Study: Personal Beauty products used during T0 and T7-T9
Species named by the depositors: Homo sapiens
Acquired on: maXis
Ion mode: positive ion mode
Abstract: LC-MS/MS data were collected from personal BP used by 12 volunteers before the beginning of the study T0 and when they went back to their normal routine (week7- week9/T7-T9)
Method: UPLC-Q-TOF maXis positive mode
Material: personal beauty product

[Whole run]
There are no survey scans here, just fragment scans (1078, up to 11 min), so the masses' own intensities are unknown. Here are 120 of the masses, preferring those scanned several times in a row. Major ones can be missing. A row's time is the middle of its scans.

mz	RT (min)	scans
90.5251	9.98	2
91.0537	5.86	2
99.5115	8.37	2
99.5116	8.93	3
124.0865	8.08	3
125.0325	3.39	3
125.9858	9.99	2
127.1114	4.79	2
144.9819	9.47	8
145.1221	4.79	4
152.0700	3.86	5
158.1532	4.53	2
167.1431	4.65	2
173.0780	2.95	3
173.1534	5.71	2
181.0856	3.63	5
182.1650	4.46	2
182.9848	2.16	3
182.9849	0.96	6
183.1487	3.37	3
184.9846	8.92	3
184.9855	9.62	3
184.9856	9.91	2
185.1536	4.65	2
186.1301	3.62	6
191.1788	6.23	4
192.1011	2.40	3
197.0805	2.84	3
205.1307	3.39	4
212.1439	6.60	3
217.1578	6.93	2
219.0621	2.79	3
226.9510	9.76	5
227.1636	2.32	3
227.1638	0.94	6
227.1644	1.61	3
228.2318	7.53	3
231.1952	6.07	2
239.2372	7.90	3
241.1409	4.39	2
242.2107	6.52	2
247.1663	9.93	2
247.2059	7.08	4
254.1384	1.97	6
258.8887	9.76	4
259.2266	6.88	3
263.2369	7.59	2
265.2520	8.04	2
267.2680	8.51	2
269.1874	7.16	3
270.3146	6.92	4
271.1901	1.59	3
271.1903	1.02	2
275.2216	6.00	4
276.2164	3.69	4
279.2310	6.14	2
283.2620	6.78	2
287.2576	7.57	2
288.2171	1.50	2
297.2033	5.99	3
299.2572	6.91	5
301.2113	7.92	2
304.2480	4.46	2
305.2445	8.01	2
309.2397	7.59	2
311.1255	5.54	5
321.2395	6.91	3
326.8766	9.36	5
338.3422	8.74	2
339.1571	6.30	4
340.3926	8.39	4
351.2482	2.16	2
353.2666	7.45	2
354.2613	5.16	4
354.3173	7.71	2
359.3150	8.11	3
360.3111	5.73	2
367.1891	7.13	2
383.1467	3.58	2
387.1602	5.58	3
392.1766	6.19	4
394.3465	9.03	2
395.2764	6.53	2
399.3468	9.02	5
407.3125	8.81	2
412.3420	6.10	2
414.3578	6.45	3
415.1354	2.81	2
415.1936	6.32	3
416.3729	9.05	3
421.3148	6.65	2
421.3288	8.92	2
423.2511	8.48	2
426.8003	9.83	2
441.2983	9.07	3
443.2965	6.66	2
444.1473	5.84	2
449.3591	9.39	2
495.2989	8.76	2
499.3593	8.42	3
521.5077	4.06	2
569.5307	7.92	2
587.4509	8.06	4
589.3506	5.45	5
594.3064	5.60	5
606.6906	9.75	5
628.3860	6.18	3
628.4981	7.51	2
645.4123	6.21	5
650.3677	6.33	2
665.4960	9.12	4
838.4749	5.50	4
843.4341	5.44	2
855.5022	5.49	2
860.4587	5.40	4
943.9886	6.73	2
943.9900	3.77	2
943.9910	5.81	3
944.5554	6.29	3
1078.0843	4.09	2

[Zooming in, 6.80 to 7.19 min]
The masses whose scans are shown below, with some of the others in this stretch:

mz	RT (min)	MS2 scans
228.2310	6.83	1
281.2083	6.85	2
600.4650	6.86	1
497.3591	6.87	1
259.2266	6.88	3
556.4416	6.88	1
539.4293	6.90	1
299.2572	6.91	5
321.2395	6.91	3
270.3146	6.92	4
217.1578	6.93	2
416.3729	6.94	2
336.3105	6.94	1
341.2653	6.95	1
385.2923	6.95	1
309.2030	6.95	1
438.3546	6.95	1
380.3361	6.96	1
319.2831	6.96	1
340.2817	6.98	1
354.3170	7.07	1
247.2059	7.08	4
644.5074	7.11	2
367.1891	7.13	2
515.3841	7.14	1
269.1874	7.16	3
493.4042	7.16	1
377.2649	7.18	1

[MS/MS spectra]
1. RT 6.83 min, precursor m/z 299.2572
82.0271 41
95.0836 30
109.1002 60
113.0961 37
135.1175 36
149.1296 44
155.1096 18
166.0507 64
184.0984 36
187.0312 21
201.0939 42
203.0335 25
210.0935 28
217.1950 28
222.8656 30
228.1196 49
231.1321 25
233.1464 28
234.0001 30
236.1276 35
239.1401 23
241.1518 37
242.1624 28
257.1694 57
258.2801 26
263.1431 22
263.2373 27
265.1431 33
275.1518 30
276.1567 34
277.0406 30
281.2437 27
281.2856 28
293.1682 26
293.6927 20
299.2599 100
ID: Ion formula probably C18H35O3+. Much of the strong signal is not assigned to this ion.

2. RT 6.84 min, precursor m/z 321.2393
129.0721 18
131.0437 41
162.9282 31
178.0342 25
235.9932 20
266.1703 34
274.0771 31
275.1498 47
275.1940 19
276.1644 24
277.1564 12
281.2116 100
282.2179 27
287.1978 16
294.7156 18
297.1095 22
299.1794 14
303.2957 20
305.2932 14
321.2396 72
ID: Ion formula probably C18H34NaO3+. Another ion of the same compound would help confirm this. Much of the strong signal is not assigned to this ion.

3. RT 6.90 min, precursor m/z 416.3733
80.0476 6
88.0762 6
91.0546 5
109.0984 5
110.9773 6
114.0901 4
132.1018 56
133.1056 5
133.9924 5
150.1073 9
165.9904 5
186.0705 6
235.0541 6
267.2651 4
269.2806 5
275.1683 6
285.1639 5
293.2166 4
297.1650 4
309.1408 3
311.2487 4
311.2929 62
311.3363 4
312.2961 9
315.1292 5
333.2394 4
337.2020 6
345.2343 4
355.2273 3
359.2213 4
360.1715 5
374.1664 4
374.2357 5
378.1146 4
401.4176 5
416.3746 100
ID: Ion formula probably C24H50NO4+. (p = 0.66).
Annotated peaks: 416.3746 precursor; 311.2929 C20H39O2+ (loss of C4H11NO2); 132.1018 C6H14NO2+; 114.0901 C6H12NO+; 91.0546 C7H7+; 88.0762 C4H10NO+
Candidates for C24H49NO4 [M+H]+, with the chance of each: CCCCCCCCCCCCCCCCCC(=O)OCCN(CCO)CCO (0.20); other (0.80)

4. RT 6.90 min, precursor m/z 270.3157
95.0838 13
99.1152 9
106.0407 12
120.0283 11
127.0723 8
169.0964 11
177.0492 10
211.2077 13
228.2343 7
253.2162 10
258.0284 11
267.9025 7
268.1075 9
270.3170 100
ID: Ion formula C18H40N+; adduct and structure open.

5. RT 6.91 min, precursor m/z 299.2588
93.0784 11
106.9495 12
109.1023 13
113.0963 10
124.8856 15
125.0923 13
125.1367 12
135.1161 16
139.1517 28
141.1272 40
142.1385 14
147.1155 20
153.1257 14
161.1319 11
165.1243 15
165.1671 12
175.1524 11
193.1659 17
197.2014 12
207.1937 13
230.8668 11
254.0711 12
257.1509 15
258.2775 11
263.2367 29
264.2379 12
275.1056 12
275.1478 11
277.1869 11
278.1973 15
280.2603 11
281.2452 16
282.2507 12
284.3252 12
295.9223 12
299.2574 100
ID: Ion formula probably C18H35O3+. Much of the strong signal is not assigned to this ion.

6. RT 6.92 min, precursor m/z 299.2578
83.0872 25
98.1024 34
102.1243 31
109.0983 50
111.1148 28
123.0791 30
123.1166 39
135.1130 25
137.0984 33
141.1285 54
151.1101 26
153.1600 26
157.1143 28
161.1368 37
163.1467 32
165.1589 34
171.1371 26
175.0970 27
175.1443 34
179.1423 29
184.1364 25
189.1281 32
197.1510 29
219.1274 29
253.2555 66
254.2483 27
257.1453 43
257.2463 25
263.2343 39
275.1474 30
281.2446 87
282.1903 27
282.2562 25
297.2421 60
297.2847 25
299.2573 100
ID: Ion formula C18H35O3+; adduct and structure open. Much of the strong signal is not assigned to this ion.

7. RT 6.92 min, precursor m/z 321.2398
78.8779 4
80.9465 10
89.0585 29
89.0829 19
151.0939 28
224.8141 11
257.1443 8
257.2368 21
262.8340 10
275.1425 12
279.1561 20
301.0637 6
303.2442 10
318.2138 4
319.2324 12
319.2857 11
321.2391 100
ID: Ion formula probably C18H34NaO3+. Another ion of the same compound would help confirm this. Much of the strong signal is not assigned to this ion.

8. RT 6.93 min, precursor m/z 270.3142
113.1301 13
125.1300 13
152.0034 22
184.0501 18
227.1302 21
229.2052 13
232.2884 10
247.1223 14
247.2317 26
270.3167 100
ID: Ion formula C18H40N+; adduct and structure open. This scan alone may not settle the call. Much of the strong signal is not assigned to this ion.

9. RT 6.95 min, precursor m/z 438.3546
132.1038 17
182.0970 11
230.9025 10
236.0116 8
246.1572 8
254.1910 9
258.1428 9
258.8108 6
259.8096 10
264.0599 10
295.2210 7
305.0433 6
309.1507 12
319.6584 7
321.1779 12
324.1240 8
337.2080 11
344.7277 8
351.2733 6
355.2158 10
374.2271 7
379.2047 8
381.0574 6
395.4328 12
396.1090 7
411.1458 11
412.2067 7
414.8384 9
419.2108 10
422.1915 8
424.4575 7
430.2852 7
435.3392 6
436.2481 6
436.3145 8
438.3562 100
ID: Ion formula probably C24H49NNaO4+. Another ion of the same compound would help confirm this.

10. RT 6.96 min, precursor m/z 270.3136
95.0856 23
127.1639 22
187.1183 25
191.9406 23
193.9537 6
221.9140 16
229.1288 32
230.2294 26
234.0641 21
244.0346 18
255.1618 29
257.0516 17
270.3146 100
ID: Ion formula C18H40N+; adduct and structure open. This scan alone may not settle the call. Much of the strong signal is not assigned to this ion.

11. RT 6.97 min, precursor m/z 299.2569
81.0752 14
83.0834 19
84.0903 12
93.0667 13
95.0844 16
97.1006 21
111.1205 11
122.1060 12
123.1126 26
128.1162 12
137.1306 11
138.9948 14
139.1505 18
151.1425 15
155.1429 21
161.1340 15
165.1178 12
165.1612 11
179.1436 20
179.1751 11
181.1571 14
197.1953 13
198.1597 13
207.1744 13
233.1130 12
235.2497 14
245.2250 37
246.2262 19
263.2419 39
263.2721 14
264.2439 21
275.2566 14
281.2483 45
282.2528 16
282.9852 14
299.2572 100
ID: Ion formula probably C18H35O3+. Much of the strong signal is not assigned to this ion.

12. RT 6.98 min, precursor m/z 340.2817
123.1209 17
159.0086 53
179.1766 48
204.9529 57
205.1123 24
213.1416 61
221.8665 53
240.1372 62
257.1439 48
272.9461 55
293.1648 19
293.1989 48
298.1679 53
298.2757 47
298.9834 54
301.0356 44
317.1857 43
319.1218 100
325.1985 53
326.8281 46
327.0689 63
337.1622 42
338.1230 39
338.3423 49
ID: Ion formula probably C20H38NO3+. Another ion of the same compound would help confirm this. Much of the strong signal is not assigned to this ion.

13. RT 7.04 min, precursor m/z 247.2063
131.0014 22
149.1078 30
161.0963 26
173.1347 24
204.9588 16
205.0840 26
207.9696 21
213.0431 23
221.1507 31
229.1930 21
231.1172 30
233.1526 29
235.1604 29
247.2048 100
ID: Ion formula C17H27O+; adduct and structure open. This scan alone may not settle the call. Much of the strong signal is not assigned to this ion.

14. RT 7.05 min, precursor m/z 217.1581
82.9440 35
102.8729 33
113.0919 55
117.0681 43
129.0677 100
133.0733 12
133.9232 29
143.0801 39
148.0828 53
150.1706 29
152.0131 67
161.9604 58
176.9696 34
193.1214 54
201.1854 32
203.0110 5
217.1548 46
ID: Ion formula C15H21O+; adduct and structure open. This scan alone may not settle the call. Much of the strong signal is not assigned to this ion.

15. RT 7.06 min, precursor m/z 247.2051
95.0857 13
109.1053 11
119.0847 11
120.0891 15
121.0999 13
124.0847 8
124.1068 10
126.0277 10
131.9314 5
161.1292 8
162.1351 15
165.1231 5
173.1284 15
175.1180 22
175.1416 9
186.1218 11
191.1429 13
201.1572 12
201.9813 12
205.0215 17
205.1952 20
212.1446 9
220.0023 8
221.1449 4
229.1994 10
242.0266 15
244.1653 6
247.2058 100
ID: Ion formula C17H27O+; adduct and structure open. This scan alone may not settle the call.

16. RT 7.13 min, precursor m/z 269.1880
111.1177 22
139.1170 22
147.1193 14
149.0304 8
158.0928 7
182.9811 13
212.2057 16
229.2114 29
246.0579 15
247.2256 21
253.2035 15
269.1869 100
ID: Ion formula probably C17H26NaO+. Another ion of the same compound would help confirm this.

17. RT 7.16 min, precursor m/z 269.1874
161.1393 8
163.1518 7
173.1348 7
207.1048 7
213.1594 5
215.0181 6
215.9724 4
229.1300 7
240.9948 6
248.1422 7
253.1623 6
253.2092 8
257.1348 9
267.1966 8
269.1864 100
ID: Ion formula probably C17H26NaO+. Another ion of the same compound would help confirm this.

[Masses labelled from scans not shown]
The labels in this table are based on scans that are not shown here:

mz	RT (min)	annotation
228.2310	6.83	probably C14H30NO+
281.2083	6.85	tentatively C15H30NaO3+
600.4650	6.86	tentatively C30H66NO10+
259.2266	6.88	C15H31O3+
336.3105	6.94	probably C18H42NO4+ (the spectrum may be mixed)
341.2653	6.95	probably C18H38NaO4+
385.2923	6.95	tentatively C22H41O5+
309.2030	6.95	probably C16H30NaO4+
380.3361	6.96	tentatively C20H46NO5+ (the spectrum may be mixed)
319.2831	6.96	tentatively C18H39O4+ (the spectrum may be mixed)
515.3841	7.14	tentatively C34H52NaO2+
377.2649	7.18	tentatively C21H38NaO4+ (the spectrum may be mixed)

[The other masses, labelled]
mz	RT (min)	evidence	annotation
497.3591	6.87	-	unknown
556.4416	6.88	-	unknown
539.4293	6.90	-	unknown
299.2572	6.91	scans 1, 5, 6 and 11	tentatively C18H35O3+ (the spectrum may be mixed)
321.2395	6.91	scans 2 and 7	tentatively C18H34NaO3+ (the spectrum may be mixed)
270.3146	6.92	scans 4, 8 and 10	probably C18H40N+
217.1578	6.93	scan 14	probably C15H21O+ (the spectrum may be mixed)
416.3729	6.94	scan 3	tentatively C24H50NO4+
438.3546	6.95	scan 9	tentatively C24H49NNaO4+
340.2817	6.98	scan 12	tentatively C20H38NO3+ (the spectrum may be mixed)
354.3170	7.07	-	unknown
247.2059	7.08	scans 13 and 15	probably C17H27O+ (the spectrum may be mixed)
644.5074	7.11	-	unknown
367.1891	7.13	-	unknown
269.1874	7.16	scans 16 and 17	tentatively C17H26NaO+
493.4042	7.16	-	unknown